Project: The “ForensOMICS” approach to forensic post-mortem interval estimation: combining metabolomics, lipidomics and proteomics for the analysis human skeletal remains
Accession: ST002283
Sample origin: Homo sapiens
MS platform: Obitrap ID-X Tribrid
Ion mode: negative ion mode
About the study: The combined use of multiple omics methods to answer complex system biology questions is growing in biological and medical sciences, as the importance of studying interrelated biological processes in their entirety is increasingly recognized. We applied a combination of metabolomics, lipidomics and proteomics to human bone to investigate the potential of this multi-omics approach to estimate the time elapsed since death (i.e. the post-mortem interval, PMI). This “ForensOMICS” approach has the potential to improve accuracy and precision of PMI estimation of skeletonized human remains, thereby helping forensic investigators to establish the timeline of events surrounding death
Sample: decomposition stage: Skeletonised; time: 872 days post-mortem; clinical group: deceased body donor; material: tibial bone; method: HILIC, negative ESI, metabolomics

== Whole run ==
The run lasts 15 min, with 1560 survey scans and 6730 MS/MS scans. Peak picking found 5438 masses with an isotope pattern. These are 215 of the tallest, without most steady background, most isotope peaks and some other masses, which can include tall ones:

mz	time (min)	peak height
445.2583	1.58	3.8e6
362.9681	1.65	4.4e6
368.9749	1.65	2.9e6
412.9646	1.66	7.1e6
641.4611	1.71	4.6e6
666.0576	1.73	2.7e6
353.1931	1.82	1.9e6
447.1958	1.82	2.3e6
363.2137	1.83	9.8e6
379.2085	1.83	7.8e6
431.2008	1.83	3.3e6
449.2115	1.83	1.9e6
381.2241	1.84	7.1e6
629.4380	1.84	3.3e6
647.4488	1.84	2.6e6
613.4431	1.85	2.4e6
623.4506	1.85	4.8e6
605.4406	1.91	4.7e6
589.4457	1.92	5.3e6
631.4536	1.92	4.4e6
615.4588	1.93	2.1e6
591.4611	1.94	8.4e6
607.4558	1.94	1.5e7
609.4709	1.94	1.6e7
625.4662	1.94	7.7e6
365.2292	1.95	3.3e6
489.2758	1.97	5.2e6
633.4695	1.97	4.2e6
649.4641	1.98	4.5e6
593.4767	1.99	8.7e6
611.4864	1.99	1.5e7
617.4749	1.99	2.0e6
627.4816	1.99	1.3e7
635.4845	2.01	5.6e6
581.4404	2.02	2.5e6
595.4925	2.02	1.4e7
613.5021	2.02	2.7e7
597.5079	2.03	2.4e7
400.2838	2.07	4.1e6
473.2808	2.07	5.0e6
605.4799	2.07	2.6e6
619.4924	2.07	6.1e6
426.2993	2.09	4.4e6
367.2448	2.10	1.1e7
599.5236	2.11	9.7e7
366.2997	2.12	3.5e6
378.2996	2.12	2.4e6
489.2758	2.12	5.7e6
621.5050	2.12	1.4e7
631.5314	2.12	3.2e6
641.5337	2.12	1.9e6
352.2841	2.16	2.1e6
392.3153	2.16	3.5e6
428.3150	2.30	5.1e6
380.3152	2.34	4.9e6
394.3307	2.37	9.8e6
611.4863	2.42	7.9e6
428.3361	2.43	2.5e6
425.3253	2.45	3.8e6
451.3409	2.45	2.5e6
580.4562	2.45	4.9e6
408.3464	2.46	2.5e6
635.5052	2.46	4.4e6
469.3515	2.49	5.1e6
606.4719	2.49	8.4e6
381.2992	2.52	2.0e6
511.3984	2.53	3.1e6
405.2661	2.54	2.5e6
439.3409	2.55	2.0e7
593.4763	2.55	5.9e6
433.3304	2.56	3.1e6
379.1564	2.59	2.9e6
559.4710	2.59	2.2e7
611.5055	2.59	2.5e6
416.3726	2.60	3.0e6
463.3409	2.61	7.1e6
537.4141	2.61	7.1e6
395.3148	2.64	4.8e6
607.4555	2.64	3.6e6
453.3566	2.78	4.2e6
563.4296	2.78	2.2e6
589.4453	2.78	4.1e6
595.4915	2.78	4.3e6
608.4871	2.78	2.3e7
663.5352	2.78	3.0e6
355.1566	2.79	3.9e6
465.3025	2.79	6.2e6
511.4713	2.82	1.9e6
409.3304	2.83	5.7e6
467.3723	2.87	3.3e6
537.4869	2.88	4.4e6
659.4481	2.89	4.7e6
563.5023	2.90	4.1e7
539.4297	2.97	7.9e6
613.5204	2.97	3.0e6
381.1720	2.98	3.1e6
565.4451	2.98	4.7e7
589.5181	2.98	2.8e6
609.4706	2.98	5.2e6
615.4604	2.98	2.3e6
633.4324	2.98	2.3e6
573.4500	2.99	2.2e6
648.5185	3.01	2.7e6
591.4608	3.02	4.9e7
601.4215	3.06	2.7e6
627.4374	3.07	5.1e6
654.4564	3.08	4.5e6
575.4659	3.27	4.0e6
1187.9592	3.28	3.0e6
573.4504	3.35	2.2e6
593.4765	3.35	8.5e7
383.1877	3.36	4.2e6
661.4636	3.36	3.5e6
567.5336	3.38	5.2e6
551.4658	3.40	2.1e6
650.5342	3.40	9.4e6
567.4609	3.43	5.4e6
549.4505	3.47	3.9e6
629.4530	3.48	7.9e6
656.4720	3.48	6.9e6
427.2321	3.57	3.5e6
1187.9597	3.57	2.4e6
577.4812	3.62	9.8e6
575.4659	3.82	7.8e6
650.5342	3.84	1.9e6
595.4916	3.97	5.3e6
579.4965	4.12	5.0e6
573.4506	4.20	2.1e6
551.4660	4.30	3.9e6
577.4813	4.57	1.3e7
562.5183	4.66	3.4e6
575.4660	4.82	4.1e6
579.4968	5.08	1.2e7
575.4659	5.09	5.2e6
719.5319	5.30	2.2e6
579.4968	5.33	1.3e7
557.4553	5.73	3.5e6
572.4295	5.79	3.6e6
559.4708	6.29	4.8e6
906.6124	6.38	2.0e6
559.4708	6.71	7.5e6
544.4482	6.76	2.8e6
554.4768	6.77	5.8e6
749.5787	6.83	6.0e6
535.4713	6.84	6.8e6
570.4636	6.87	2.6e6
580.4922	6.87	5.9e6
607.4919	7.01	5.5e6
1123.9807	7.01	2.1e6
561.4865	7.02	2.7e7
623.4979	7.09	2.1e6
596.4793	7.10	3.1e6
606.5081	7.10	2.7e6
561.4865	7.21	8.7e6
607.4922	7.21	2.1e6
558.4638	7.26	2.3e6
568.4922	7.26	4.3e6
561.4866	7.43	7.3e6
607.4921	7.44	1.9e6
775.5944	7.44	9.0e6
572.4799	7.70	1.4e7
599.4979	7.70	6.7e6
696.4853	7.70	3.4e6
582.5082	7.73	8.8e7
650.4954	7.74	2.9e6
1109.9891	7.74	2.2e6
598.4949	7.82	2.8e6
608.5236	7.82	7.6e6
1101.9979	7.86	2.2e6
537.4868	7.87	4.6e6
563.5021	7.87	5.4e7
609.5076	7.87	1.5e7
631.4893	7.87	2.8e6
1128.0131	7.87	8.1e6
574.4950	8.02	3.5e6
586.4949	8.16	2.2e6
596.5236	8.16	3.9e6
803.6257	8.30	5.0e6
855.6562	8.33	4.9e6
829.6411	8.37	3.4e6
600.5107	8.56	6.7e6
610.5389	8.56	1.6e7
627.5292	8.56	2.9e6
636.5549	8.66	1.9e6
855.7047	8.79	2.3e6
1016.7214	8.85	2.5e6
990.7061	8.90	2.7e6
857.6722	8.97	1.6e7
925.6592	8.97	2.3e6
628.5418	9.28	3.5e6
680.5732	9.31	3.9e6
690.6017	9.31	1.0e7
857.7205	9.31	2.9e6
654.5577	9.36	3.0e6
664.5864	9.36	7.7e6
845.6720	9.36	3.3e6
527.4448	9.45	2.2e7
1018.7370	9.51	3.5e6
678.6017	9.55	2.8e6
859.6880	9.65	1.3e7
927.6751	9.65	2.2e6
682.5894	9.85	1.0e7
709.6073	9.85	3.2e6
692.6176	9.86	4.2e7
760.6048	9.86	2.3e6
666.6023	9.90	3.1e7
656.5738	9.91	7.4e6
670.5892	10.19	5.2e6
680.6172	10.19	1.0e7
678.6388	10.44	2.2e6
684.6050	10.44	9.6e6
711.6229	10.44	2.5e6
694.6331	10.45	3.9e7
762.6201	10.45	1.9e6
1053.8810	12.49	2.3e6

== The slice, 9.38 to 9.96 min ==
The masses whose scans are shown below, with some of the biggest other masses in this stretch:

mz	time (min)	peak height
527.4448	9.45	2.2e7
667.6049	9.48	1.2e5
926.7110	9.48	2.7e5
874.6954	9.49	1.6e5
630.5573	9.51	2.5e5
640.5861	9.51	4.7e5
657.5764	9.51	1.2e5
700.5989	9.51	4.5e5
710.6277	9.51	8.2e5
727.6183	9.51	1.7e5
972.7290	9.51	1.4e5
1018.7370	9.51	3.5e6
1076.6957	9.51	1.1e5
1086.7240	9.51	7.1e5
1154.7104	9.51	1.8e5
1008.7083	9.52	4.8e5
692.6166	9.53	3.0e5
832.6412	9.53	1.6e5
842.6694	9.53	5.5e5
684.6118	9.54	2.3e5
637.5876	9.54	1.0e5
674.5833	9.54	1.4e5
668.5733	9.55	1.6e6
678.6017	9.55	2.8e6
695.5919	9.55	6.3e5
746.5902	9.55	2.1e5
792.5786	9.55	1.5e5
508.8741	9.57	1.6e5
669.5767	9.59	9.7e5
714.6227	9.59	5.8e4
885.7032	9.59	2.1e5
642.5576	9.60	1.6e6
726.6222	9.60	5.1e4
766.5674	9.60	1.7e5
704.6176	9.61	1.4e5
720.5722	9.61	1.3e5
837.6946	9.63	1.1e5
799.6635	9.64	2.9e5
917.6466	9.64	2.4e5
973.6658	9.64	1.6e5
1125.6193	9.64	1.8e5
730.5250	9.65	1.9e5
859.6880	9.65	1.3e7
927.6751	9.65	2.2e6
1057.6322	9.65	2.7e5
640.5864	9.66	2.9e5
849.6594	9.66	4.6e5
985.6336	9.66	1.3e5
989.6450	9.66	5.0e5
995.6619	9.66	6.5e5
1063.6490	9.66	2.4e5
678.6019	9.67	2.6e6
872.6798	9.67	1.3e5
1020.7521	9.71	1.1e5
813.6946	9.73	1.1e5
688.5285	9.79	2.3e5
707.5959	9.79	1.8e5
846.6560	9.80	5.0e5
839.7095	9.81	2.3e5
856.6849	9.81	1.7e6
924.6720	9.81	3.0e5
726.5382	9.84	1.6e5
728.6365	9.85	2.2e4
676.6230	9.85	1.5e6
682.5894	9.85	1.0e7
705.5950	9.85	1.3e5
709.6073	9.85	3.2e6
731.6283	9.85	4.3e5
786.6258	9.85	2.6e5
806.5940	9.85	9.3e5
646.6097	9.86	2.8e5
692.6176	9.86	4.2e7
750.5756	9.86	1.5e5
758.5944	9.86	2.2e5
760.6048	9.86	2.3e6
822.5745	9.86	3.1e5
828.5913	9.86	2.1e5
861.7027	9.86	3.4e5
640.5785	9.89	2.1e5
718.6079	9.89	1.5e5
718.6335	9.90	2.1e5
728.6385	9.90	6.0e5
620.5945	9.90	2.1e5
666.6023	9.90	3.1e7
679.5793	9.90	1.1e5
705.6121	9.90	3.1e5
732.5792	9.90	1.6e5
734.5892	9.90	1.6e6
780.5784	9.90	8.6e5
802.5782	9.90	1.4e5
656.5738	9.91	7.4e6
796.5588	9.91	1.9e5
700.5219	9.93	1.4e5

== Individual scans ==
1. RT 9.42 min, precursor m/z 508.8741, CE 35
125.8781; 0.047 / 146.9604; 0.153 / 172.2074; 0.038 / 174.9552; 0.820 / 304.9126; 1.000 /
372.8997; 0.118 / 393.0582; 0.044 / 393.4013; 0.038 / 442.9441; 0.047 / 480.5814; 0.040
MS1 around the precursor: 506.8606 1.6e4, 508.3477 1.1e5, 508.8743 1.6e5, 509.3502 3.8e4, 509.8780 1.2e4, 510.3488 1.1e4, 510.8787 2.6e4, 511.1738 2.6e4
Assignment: Reads as inorganic or metal-containing ion. (p = 0.80)

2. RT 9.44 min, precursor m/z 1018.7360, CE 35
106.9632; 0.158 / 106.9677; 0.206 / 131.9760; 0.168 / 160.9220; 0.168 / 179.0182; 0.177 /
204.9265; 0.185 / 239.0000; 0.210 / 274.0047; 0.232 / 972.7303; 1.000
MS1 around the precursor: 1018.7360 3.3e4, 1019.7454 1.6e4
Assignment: Tentative composition C55H104NO15-. (p = 0.69).
Assigned peaks: m/z 972.7303 C54H102NO13- loss of CH2O2; m/z 274.0047 C5H8NO12-; m/z 179.0182 C5H7O7-

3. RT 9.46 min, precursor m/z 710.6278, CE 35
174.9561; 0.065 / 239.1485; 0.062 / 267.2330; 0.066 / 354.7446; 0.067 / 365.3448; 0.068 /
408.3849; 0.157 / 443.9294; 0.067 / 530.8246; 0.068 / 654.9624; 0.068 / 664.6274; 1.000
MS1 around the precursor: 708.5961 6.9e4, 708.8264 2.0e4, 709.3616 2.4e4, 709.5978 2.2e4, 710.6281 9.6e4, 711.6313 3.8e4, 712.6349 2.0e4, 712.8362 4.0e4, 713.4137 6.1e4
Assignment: Likely formula C42H83NO4 ([M+HCOO]-, ion C43H84NO6-). (p = 0.89). Likely class: Sphingolipids.
Assigned peaks: m/z 664.6274 C42H82NO4- loss of CH2O2; m/z 408.3849 C26H50NO2-; m/z 267.2330 C17H31O2-; m/z 239.1485 C10H23O6-

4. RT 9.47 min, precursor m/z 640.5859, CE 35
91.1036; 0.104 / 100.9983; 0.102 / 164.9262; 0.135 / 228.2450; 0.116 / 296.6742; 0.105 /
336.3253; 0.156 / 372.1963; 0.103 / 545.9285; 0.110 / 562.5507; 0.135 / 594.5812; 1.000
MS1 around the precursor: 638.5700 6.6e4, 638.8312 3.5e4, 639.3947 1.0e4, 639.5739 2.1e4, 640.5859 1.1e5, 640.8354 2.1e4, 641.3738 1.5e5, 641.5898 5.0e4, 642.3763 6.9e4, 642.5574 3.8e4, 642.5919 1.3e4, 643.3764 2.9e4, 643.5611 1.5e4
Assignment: Tentative composition C39H78NO5-. (p = 0.74). Likely class: Sphingolipids.
Assigned peaks: m/z 594.5812 C38H76NO3- loss of CH2O2; m/z 562.5507 C37H72NO2- loss of C2H6O3; m/z 336.3253 C22H42NO-

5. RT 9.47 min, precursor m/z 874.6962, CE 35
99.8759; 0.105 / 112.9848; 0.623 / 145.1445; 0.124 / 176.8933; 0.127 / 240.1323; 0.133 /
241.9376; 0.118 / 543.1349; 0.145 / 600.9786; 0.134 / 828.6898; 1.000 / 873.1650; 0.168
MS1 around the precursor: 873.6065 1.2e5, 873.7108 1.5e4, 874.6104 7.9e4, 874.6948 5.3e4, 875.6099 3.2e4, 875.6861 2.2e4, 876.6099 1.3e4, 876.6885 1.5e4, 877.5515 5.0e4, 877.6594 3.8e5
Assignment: Tentative composition C49H96NO11-. This scan alone may not settle the call. Some main peaks are unassigned, so the spectrum may be mixed. The spectrum may be mixed.

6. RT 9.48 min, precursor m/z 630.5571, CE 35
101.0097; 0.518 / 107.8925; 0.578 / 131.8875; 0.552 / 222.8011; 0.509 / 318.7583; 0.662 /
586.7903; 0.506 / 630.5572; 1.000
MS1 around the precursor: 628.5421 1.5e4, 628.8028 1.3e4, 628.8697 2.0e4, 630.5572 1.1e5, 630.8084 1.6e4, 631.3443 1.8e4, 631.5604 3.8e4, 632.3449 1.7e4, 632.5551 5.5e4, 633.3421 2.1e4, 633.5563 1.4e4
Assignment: Comes out with scan 4, and the two masses fit one molecule, C38H77NO3, as [M+HCOO]- there and [M+Cl]- here. Without that clue: Reads as inorganic or metal-containing ion. (p = 0.65)

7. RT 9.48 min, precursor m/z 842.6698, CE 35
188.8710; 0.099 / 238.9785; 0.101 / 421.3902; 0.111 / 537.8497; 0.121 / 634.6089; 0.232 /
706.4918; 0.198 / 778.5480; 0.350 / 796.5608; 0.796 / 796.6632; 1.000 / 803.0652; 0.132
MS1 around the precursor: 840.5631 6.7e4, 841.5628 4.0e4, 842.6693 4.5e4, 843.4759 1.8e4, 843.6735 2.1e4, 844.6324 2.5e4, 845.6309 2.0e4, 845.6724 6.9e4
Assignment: The ion is C48H92NO10-. Some main peaks are unassigned, so the spectrum may be mixed.

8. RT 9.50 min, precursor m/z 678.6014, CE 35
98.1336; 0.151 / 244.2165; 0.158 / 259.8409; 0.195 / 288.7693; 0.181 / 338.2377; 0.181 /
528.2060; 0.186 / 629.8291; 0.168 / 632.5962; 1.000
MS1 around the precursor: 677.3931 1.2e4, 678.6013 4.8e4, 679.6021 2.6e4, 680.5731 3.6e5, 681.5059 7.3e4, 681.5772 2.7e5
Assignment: Tentative composition C42H80NO5-. (p = 0.75).
Assigned peaks: m/z 632.5962 C41H78NO3- loss of CH2O2

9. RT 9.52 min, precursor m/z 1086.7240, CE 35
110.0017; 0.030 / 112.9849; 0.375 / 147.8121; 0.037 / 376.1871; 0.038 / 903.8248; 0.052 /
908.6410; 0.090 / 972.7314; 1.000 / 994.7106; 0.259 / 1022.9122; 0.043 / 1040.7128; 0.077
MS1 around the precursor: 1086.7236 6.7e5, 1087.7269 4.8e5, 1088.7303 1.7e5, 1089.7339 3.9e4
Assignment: Elutes with scan 2, and the two masses fit one molecule, C54H103NO13, as [M+HCOO]- there and [M+HCOO+HCOONa]- here. That would make the ion C56H105NNaO17-.
Assigned peaks: m/z 1040.7128 C55H103NNaO15- loss of CH2O2; m/z 908.6410 C49H91NNaO12- loss of C7H14O5; m/z 112.9849 C2H2NaO4-

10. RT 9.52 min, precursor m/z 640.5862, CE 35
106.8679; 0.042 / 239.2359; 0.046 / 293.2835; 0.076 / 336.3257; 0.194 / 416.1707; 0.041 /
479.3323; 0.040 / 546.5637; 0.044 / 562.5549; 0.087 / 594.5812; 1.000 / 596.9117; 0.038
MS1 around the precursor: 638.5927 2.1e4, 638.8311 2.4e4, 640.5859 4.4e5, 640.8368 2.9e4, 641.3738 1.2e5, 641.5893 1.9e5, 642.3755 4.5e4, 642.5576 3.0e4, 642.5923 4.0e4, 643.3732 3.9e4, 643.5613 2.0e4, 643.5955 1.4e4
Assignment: The ion is C39H78NO5-. (p = 1.00). Likely class: Sphingolipids.
Assigned peaks: m/z 594.5812 C38H76NO3- loss of CH2O2; m/z 562.5549 C37H72NO2- loss of C2H6O3; m/z 546.5637 C37H72NO- loss of C2H6O4; m/z 336.3257 C22H42NO-; m/z 293.2835 C20H37O-; m/z 239.2359 C16H31O-

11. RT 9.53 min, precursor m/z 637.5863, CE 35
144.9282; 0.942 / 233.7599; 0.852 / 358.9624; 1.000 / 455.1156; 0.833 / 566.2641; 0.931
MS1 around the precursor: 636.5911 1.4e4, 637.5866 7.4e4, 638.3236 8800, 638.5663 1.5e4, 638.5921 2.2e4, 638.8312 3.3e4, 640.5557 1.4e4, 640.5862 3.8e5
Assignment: Reads as inorganic or metal-containing ion. (p = 0.65)

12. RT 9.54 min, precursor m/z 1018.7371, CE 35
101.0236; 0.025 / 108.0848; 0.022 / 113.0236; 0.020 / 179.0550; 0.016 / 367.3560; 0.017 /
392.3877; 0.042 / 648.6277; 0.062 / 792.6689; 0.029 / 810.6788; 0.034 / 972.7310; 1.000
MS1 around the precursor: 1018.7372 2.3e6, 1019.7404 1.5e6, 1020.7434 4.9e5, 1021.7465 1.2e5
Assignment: The ion is C55H104NO15-. (p = 0.99). Likely class: Sphingolipids.
Assigned peaks: m/z 972.7310 C54H102NO13- loss of CH2O2; m/z 648.6277 C42H82NO3-; m/z 392.3877 C26H50NO-

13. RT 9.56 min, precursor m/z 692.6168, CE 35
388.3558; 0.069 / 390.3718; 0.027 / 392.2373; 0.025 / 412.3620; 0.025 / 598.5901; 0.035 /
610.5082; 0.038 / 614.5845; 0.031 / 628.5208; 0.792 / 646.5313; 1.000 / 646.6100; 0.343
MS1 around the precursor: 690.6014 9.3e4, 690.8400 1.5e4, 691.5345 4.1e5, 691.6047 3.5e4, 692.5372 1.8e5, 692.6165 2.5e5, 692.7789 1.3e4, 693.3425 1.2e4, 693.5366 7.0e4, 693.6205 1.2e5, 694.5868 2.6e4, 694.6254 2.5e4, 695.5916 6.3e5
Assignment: The ion is C43H82NO5-. Some main peaks are unassigned, so the spectrum may be mixed.

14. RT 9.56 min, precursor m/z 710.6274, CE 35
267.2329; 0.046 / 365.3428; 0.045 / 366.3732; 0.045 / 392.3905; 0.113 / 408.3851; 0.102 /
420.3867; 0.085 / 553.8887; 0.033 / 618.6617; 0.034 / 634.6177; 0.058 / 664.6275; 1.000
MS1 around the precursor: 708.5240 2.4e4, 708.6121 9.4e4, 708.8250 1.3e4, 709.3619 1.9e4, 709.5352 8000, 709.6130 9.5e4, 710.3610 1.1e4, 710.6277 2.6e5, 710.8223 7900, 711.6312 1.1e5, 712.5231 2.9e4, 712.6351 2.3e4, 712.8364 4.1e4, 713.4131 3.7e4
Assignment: A weak lead: Cer 42:1;O3, C42H83NO4, [M+HCOO]-. (p = 0.53).
Assigned peaks: m/z 664.6275 C42H82NO4- loss of CH2O2; m/z 634.6177 C41H80NO3- loss of C2H4O3; m/z 420.3867 C27H50NO2-; m/z 408.3851 C26H50NO2-; m/z 392.3905 C26H50NO-; m/z 366.3732 C24H48NO-; m/z 365.3428 C24H45O2-; m/z 267.2329 C17H31O2-

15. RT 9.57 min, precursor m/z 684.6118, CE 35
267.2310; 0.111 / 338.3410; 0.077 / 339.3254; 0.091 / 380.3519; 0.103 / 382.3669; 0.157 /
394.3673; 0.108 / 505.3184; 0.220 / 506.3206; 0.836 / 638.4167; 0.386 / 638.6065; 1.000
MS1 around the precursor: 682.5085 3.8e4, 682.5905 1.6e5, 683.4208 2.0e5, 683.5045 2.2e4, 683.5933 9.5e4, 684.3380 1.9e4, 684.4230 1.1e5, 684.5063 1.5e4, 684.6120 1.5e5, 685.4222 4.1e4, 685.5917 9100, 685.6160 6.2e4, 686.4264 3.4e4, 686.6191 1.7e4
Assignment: The ion is C41H82NO6-. (p = 1.00). Likely class: Sphingolipids.
Assigned peaks: m/z 638.6065 C40H80NO4- loss of CH2O2; m/z 394.3673 C25H48NO2-; m/z 382.3669 C24H48NO2-; m/z 380.3519 C24H46NO2-; m/z 339.3254 C22H43O2-; m/z 338.3410 C22H44NO-; m/z 267.2310 C17H31O2-

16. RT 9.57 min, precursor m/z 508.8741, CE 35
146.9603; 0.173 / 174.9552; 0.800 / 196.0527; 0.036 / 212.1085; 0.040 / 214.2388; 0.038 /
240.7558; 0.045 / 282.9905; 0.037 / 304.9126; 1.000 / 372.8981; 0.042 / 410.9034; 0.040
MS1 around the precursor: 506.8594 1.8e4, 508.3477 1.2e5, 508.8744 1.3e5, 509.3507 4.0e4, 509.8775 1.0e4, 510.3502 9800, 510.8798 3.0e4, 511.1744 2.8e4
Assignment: Reads as inorganic or metal-containing ion. (p = 0.80) The spectrum may be mixed.

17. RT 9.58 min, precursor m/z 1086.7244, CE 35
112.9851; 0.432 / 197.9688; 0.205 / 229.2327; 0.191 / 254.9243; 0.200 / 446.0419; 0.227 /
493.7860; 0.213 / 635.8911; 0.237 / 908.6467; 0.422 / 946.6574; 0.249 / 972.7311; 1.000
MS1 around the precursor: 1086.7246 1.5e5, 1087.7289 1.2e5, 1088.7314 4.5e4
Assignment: Elutes with scan 2, and together they fit one molecule, C54H103NO13, as [M+HCOO]- there and [M+HCOO+HCOONa]- here. That would make the ion C56H105NNaO17-.
Assigned peaks: m/z 908.6467 C49H91NNaO12- loss of C7H14O5; m/z 112.9851 C2H2NaO4-

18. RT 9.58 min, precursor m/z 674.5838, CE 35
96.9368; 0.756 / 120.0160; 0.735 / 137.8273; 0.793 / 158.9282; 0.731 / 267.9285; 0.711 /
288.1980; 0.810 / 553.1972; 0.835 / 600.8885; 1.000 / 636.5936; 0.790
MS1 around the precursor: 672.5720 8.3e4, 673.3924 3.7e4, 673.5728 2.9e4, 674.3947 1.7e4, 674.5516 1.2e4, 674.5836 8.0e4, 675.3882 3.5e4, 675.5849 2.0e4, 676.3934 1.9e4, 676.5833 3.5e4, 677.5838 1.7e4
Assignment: Reads as inorganic or metal-containing ion. (p = 0.65)

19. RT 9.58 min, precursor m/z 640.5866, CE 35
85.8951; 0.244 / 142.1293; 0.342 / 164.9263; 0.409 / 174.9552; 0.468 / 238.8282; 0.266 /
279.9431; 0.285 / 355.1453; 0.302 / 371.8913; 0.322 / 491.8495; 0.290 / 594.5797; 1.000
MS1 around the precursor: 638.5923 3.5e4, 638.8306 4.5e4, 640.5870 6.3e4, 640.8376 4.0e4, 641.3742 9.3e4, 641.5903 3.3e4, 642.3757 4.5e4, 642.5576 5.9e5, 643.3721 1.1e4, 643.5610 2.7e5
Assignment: Tentative composition C39H78NO5-. Some main peaks are unassigned, so the spectrum may be mixed.

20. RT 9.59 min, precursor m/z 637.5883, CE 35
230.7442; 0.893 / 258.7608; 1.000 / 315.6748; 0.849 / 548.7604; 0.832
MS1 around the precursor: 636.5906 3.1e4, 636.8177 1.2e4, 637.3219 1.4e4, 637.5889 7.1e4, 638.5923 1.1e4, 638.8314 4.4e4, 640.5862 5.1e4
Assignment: Reads as inorganic or metal-containing ion. (p = 0.65)

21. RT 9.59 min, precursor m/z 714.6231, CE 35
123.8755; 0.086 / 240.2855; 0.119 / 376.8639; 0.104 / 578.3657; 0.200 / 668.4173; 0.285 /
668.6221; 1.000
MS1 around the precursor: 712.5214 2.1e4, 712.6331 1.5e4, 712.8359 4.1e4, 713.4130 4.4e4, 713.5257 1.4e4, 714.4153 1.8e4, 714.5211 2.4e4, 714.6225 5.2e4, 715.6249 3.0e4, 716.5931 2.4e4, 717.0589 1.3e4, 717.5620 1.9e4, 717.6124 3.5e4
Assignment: A weak lead: Cer 41:0;O4, C41H83NO5, [M+HCOO]-. (p = 0.64).
Assigned peaks: m/z 668.6221 C41H82NO5- loss of CH2O2

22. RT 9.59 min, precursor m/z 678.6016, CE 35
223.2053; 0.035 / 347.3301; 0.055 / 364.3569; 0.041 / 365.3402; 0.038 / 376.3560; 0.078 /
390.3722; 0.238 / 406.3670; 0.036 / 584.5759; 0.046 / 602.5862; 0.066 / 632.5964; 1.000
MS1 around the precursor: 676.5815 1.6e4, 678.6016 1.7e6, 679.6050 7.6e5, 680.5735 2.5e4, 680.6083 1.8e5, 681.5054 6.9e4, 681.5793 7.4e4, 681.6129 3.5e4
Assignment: Elutes with scan 13, and together they fit one molecule, C41H79NO3, as [M+CH3COO]- there and [M+HCOO]- here. The ion is then C42H80NO5-.
Assigned peaks: m/z 632.5964 C41H78NO3- loss of CH2O2; m/z 602.5862 C40H76NO2- loss of C2H4O3; m/z 584.5759 C40H74NO- loss of C2H6O4; m/z 390.3722 C26H48NO-; m/z 376.3560 C25H46NO-; m/z 364.3569 C24H46NO-; m/z 347.3301 C24H43O-

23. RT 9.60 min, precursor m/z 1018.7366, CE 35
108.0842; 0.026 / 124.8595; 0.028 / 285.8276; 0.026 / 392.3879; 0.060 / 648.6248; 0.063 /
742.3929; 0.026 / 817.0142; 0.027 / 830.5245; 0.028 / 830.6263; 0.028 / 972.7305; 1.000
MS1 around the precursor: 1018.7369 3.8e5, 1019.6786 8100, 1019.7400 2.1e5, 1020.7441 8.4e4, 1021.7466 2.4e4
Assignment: The ion is C55H104NO15-. (p = 0.99). Likely class: Sphingolipids.
Assigned peaks: m/z 972.7305 C54H102NO13- loss of CH2O2; m/z 648.6248 C42H82NO3-; m/z 392.3879 C26H50NO-

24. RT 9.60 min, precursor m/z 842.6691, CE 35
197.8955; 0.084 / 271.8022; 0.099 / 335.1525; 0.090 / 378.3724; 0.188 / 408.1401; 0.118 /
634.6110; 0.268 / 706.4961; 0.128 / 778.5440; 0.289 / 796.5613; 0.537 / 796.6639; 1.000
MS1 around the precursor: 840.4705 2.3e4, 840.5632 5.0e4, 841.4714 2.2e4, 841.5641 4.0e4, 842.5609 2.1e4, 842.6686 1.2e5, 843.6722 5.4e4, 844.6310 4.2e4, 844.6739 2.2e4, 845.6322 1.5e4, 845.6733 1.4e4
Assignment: The ion is C48H92NO10-. (p = 0.99).
Assigned peaks: m/z 796.6639 C47H90NO8- loss of CH2O2; m/z 634.6110 C41H80NO3-; m/z 378.3724 C25H48NO-

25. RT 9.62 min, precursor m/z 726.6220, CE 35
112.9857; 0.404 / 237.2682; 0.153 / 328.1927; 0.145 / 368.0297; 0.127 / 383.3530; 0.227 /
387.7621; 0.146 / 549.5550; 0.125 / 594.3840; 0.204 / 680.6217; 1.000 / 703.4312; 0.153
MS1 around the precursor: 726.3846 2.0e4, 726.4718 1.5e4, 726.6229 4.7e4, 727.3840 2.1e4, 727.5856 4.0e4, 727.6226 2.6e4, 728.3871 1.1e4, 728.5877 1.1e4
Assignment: Likely the lipid Cer 42:1;O4 (C42H83NO5, [M+HCOO]-).

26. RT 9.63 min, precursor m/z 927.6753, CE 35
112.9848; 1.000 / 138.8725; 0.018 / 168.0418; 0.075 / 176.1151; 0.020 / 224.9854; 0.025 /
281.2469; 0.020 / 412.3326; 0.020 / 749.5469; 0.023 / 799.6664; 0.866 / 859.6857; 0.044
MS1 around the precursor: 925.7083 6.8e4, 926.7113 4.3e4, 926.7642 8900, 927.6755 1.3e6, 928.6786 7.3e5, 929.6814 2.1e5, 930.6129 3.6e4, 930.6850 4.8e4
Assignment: The ion is C49H97N2NaO10P-. Another ion of the same compound would help confirm this. (p = 0.94).
Assigned peaks: m/z 112.9848 C2H2NaO4-

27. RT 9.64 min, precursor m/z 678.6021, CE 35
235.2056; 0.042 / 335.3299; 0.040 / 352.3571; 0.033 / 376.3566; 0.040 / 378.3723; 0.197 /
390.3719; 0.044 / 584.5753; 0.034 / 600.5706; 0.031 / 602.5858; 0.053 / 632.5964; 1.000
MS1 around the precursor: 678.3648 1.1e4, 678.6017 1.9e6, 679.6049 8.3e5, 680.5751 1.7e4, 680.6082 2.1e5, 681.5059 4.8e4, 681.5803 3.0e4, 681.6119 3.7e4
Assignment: The ion is C42H80NO5-. (p = 1.00).
Assigned peaks: m/z 632.5964 C41H78NO3- loss of CH2O2; m/z 602.5858 C40H76NO2- loss of C2H4O3; m/z 390.3719 C26H48NO-; m/z 378.3723 C25H48NO-; m/z 235.2056 C16H27O-

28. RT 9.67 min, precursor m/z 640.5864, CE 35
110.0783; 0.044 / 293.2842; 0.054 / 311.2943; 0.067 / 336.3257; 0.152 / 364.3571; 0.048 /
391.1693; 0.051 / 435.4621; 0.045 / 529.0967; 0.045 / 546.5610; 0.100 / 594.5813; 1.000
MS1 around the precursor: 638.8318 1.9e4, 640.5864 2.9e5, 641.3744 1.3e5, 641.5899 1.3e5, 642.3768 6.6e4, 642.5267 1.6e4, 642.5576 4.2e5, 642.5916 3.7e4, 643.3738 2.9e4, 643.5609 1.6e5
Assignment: The ion is C39H78NO5-. (p = 1.00). Likely class: Sphingolipids.
Assigned peaks: m/z 594.5813 C38H76NO3- loss of CH2O2; m/z 546.5610 C37H72NO- loss of C2H6O4; m/z 364.3571 C24H46NO-; m/z 336.3257 C22H42NO-; m/z 311.2943 C20H39O2-; m/z 293.2842 C20H37O-

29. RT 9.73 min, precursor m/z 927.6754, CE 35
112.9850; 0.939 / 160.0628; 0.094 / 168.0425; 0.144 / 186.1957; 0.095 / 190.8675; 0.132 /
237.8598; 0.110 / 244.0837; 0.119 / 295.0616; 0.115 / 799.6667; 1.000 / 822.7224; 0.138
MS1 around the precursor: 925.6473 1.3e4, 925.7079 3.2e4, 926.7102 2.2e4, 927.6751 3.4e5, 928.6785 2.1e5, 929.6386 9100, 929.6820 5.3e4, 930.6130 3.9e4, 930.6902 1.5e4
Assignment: The ion is C49H97N2NaO10P-. Another ion of the same compound would help confirm this. (p = 0.94).
Assigned peaks: m/z 112.9850 C2H2NaO4-

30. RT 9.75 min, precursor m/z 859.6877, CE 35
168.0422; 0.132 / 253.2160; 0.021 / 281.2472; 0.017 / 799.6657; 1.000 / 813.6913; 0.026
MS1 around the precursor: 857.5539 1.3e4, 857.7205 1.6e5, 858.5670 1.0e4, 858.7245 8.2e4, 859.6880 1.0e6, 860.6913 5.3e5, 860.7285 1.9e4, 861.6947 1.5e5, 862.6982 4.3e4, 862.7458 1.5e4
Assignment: Level 3: SM 42:1;O2 | C47H95N2O6P | [M+HCOO]-. Sum composition; the individual chains are not resolved.
Assigned peaks: m/z 799.6657 C46H92N2O6P- loss of C2H4O2; m/z 168.0422 C4H11NO4P-

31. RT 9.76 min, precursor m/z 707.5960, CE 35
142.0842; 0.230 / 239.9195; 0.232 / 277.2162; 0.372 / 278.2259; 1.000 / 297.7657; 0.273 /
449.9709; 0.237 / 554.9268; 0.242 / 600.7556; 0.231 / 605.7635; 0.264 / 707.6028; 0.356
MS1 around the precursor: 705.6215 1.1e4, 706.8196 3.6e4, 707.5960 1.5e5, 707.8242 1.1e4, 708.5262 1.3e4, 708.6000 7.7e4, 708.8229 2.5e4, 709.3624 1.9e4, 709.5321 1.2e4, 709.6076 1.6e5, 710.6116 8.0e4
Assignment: Tentative formulas, best first: C47H79O4- 0.12.

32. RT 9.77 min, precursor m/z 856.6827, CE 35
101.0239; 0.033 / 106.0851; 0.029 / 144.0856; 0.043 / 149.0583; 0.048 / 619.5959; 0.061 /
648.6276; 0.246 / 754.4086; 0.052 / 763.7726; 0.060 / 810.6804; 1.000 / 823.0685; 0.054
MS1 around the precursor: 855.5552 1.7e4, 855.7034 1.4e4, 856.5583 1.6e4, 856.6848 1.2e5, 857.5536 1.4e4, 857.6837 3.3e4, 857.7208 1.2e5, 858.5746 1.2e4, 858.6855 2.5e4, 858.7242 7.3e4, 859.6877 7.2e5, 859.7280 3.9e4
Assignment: Likely formula C48H93NO8 ([M+HCOO]-, ion C49H94NO10-). (p = 0.94). Likely class: Sphingolipids.
Assigned peaks: m/z 810.6804 C48H92NO8- loss of CH2O2; m/z 648.6276 C42H82NO3-; m/z 619.5959 C41H79O3-

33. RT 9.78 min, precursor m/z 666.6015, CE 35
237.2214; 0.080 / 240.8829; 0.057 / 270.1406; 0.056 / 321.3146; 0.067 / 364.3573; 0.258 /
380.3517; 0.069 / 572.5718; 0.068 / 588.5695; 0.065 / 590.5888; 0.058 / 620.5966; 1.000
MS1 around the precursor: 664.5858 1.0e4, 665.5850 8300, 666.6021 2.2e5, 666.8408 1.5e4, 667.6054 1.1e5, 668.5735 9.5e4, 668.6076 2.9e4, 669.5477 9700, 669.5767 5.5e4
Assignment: The ion is C41H80NO5-. (p = 1.00). Likely class: Sphingolipids.
Assigned peaks: m/z 620.5966 C40H78NO3- loss of CH2O2; m/z 590.5888 C39H76NO2- loss of C2H4O3; m/z 588.5695 C39H74NO2- loss of C2H6O3; m/z 572.5718 C39H74NO- loss of C2H6O4; m/z 380.3517 C24H46NO2-; m/z 364.3573 C24H46NO-; m/z 321.3146 C22H41O-; m/z 237.2214 C16H29O-

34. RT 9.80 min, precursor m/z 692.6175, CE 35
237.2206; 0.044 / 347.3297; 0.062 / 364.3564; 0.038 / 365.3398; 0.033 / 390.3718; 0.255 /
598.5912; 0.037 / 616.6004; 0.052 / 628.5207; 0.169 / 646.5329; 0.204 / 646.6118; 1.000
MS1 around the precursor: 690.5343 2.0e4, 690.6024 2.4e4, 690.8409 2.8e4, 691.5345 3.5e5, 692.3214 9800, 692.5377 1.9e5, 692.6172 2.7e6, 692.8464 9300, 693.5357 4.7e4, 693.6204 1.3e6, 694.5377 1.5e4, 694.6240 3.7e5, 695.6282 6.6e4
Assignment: The ion is C43H82NO5-. (p = 1.00). Likely class: Sphingolipids.
Assigned peaks: m/z 646.6118 C42H80NO3- loss of CH2O2; m/z 616.6004 C41H78NO2- loss of C2H4O3; m/z 390.3718 C26H48NO-; m/z 347.3297 C24H43O-; m/z 237.2206 C16H29O-

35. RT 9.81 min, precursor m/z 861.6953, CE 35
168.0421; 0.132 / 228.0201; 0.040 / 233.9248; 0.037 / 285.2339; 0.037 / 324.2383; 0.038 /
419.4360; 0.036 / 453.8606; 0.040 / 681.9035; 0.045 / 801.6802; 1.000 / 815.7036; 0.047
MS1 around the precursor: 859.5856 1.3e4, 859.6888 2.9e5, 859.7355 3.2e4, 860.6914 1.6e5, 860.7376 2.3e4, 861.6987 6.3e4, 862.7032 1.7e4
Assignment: Lipid SM 42:0;O2 (C47H97N2O6P, [M+HCOO]-); chains and positions are not fixed. (p = 0.95).
Assigned peaks: m/z 801.6802 C46H94N2O6P- loss of C2H4O2; m/z 168.0421 C4H11NO4P-

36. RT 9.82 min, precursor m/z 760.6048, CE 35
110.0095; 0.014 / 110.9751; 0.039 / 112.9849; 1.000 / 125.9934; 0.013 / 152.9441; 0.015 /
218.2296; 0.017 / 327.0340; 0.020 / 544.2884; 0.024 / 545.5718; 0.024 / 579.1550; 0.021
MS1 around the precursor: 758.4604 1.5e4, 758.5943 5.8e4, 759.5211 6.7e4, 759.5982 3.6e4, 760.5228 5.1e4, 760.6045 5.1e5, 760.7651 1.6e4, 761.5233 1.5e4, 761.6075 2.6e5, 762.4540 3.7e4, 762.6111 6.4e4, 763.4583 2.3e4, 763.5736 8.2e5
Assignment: Appears at about the same time as scan 34, and together they fit one molecule, C42H81NO3, as [M+HCOO]- there and [M+HCOO+HCOONa]- here. The ion is then C44H83NNaO7-.
Assigned peaks: m/z 112.9849 C2H2NaO4-

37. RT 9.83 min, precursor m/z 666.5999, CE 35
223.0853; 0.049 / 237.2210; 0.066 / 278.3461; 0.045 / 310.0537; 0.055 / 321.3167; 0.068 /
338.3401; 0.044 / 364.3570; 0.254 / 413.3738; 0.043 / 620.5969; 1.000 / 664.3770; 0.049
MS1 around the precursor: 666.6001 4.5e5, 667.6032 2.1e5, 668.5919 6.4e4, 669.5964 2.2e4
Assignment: The ion is C41H80NO5-. (p = 1.00). Likely class: Sphingolipids.
Assigned peaks: m/z 620.5969 C40H78NO3- loss of CH2O2; m/z 364.3570 C24H46NO-; m/z 338.3401 C22H44NO-; m/z 321.3167 C22H41O-; m/z 237.2210 C16H29O-

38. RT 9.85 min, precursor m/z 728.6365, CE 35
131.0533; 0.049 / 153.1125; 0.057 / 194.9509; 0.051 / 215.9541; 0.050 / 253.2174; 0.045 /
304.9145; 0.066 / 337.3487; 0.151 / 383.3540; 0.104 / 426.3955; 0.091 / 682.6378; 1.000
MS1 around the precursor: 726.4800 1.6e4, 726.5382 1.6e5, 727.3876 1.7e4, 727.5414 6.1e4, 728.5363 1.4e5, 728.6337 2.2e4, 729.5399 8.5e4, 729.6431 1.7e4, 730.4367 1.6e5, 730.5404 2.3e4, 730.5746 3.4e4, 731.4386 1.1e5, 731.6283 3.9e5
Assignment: The ion is C43H86NO7-. (p = 0.98).
Assigned peaks: m/z 682.6378 C42H84NO5- loss of CH2O2; m/z 426.3955 C26H52NO3-; m/z 337.3487 C23H45O-; m/z 253.2174 C16H29O2-

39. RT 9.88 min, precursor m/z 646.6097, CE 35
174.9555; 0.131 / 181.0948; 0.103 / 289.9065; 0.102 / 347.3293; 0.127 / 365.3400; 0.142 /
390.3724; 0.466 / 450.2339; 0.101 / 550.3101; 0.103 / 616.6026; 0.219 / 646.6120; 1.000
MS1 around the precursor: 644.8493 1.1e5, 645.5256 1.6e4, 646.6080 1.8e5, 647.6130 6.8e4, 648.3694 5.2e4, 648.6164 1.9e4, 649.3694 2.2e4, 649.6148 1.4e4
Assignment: Elutes with scan 34, and together they fit one molecule, C42H81NO3, as [M+HCOO]- there and [M-H]- here. Likely the lipid Cer 42:2;O2 (C42H81NO3, [M-H]-). (p = 0.75).
Assigned peaks: m/z 646.6120 C42H80NO3- precursor; m/z 616.6026 C41H78NO2- loss of CH2O; m/z 390.3724 C26H48NO-; m/z 365.3400 C24H45O2-; m/z 347.3293 C24H43O-

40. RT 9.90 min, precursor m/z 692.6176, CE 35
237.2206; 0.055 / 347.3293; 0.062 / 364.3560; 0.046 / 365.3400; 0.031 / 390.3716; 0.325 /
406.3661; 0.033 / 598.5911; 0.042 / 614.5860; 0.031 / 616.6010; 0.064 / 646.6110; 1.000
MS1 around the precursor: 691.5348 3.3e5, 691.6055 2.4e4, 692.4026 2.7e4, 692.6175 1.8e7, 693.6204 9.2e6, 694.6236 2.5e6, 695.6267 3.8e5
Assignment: Comes out with scan 39, and the two masses fit one molecule, C42H81NO3, as [M-H]- there and [M+HCOO]- here. The ion is then C43H82NO5-.
Assigned peaks: m/z 646.6110 C42H80NO3- loss of CH2O2; m/z 616.6010 C41H78NO2- loss of C2H4O3; m/z 598.5911 C41H76NO- loss of C2H6O4; m/z 390.3716 C26H48NO-; m/z 364.3560 C24H46NO-; m/z 347.3293 C24H43O-; m/z 237.2206 C16H29O-

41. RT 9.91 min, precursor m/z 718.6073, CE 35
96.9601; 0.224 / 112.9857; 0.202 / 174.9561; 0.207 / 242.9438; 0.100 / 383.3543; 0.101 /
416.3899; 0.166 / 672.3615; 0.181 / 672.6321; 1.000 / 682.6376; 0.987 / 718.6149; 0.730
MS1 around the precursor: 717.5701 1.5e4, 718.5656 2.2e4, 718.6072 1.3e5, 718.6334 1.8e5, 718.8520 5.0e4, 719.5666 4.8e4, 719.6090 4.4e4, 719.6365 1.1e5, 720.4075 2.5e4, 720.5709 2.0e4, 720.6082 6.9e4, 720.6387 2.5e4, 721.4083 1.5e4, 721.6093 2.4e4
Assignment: The ion is C42H85ClNO5-. This scan alone may not settle the call. The spectrum may be mixed.

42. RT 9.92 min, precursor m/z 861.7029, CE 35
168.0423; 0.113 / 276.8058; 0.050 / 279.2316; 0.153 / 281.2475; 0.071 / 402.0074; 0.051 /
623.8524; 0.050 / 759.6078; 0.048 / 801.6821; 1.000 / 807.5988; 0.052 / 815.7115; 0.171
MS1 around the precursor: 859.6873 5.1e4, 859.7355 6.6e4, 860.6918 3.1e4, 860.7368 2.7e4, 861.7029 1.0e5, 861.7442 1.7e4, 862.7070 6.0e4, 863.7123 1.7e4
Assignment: [M+HCOO]- of SM 42:0;O2, C47H97N2O6P (rule-based lipid annotation).
Assigned peaks: m/z 801.6821 C46H94N2O6P- loss of C2H4O2; m/z 759.6078 C46H84N2O4P-; m/z 281.2475 C18H33O2-; m/z 279.2316 C18H31O2-; m/z 168.0423 C4H11NO4P-

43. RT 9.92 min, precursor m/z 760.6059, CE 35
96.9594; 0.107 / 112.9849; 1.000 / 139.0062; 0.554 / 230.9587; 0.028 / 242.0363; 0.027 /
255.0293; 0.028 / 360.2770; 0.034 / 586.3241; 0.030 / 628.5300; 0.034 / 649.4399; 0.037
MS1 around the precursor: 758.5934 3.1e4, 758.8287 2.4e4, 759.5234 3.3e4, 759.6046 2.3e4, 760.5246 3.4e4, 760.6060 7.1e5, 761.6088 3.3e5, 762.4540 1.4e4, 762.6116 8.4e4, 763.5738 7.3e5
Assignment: Appears at about the same time as scan 39, and the two masses fit one molecule, C42H81NO3, as [M-H]- there and [M+CF3COO]- here. Without that clue: The ion is C44H83NNaO7-. Another ion of the same compound would help confirm this. (p = 0.98).
Assigned peaks: m/z 112.9849 C2H2NaO4-

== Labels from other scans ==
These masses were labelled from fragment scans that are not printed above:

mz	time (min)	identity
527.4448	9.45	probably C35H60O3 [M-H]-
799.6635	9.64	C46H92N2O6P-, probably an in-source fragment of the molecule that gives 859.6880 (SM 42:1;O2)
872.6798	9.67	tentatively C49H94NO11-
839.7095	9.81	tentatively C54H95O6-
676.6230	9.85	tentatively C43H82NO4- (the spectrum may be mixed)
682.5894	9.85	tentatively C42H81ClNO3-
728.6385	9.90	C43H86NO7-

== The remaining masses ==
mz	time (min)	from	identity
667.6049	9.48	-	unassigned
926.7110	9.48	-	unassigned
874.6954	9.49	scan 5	tentatively C49H96NO11- (the spectrum may be mixed)
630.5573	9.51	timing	probably [M+Cl]- of the molecule that gives 640.5861 (tentatively C38H77NO3)
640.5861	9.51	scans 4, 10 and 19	tentatively C39H78NO5-, which with 630.5573 and 657.5764 fits [M+HCOO]- of C38H77NO3
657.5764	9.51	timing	probably [M+NO3]- of the molecule that gives 640.5861 (tentatively C38H77NO3)
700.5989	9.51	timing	probably [M+Cl]- of the molecule that gives 710.6277 (tentatively Cer 42:1;O3)
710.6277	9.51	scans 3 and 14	tentatively Cer 42:1;O3, C42H83NO4 [M+HCOO]-
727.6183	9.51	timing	probably [M+NO3]- of the molecule that gives 710.6277 (tentatively Cer 42:1;O3)
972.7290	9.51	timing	probably [M-H]- of the molecule that gives 1018.7370 (tentatively C54H103NO13)
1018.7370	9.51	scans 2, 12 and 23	tentatively C55H104NO15-, which with 972.7290, 1008.7083 and 1086.7240 fits [M+HCOO]- of C54H103NO13
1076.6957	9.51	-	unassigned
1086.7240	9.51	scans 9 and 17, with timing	probably [M+HCOO+HCOONa]- of the molecule that gives 1018.7370 (tentatively C54H103NO13)
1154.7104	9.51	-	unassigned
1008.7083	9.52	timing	probably [M+Cl]- of the molecule that gives 1018.7370 (tentatively C54H103NO13)
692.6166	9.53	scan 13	probably C43H82NO5- (the spectrum may be mixed)
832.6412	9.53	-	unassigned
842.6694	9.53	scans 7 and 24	probably C48H92NO10- (the spectrum may be mixed)
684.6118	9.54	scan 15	C41H82NO6-
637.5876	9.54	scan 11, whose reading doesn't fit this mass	unassigned
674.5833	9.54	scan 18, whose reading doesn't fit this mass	unassigned
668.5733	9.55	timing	probably [M+Cl]- of the molecule that gives 678.6017 (tentatively C41H79NO3)
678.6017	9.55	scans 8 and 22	tentatively C42H80NO5-, which with 668.5733, 695.5919 and 746.5902 fits [M+HCOO]- of C41H79NO3
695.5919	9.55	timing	probably [M+NO3]- of the molecule that gives 678.6017 (tentatively C41H79NO3)
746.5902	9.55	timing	probably [M+HCOO+HCOONa]- of the molecule that gives 678.6017 (tentatively C41H79NO3)
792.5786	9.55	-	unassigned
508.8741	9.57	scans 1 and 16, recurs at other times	probably an inorganic or metal-containing ion (perhaps background, or a peak's tail)
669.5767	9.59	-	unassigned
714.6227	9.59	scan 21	tentatively Cer 41:0;O4, C41H83NO5 [M+HCOO]-
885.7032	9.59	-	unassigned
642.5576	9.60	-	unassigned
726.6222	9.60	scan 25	likely Cer 42:1;O4, C42H83NO5 [M+HCOO]-
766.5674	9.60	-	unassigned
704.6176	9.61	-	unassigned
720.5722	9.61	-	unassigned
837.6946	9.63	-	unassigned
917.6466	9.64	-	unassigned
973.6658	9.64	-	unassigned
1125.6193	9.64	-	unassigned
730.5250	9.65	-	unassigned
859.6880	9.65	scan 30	SM 42:1;O2, C47H95N2O6P [M+HCOO]-
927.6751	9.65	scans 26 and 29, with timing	probably [M+HCOO+HCOONa]- of the molecule that gives 859.6880 (SM 42:1;O2)
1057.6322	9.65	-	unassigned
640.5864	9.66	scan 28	C39H78NO5-
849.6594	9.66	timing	probably [M+Cl]- of the molecule that gives 859.6880 (SM 42:1;O2)
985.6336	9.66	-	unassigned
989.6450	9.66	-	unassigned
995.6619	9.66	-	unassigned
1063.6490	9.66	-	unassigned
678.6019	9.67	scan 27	C42H80NO5-
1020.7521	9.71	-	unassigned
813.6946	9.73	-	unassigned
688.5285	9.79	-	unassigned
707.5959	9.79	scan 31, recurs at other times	unassigned (perhaps background, or a peak's tail)
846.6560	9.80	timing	probably [M+Cl]- of the molecule that gives 856.6849 (C48H93NO8)
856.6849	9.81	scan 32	probably C48H93NO8 [M+HCOO]-
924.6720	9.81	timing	probably [M+HCOO+HCOONa]- of the molecule that gives 856.6849 (C48H93NO8)
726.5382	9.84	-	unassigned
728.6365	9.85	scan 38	C43H86NO7-
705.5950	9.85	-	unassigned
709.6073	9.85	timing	probably [M+NO3]- of the molecule that gives 646.6097 (likely Cer 42:2;O2)
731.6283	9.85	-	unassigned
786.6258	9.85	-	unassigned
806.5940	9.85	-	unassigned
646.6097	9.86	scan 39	likely Cer 42:2;O2, C42H81NO3 [M-H]-
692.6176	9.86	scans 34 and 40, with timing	probably [M+HCOO]- of the molecule that gives 646.6097 (likely Cer 42:2;O2)
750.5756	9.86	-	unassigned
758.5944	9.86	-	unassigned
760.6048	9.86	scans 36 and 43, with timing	probably C44H83NNaO7-, though it may just be [M+CF3COO]- of the molecule that gives 646.6097 (likely Cer 42:2;O2)
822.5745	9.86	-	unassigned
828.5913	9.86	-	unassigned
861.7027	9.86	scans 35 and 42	SM 42:0;O2, C47H97N2O6P [M+HCOO]-
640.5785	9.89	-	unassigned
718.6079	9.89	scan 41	probably C42H85ClNO5- (the spectrum may be mixed)
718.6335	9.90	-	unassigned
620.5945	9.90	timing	probably [M-H]- of the molecule that gives 666.6023 (C40H79NO3)
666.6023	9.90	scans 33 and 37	C41H80NO5-, which with 620.5945, 656.5738 and 734.5892 fits [M+HCOO]- of C40H79NO3
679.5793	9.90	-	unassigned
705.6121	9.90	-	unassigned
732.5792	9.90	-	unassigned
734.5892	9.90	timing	probably [M+HCOO+HCOONa]- of the molecule that gives 666.6023 (C40H79NO3)
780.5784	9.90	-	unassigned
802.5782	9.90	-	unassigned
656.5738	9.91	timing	probably [M+Cl]- of the molecule that gives 666.6023 (C40H79NO3)
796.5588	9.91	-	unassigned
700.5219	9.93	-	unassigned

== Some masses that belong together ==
- At 9.51 min, 3 masses probably come from one molecule, tentatively Cer 42:1;O3 (C42H83NO4): 710.6277 [M+HCOO]-, 700.5989 [M+Cl]- and 727.6183 [M+NO3]-.
- At 9.51 min, 4 masses probably come from one molecule, C54H103NO13: 1018.7370 [M+HCOO]-, 972.7290 [M-H]-, 1008.7083 [M+Cl]- and 1086.7240 [M+HCOO+HCOONa]-.
- At 9.51 min, 3 masses probably come from one molecule, C38H77NO3: 640.5861 [M+HCOO]-, 630.5573 [M+Cl]- and 657.5764 [M+NO3]-.
- At 9.55 min, 4 masses probably come from one molecule, C41H79NO3: 678.6017 [M+HCOO]-, 668.5733 [M+Cl]-, 695.5919 [M+NO3]- and 746.5902 [M+HCOO+HCOONa]-.
- At 9.65 min, 4 masses probably come from one molecule, SM 42:1;O2 (C47H95N2O6P): 859.6880 [M+HCOO]-, 849.6594 [M+Cl]-, 927.6751 [M+HCOO+HCOONa]- and 799.6635 fragment.
- At 9.81 min, 3 masses probably come from one molecule, C48H93NO8: 856.6849 [M+HCOO]-, 846.6560 [M+Cl]- and 924.6720 [M+HCOO+HCOONa]-.
- At 9.86 min, 3 masses probably come from one molecule, likely Cer 42:2;O2 (C42H81NO3): 646.6097 [M-H]-, 692.6176 [M+HCOO]- and 709.6073 [M+NO3]-.
- At 9.90 min, 4 masses probably come from one molecule, C40H79NO3: 666.6023 [M+HCOO]-, 620.5945 [M-H]-, 656.5738 [M+Cl]- and 734.5892 [M+HCOO+HCOONa]-.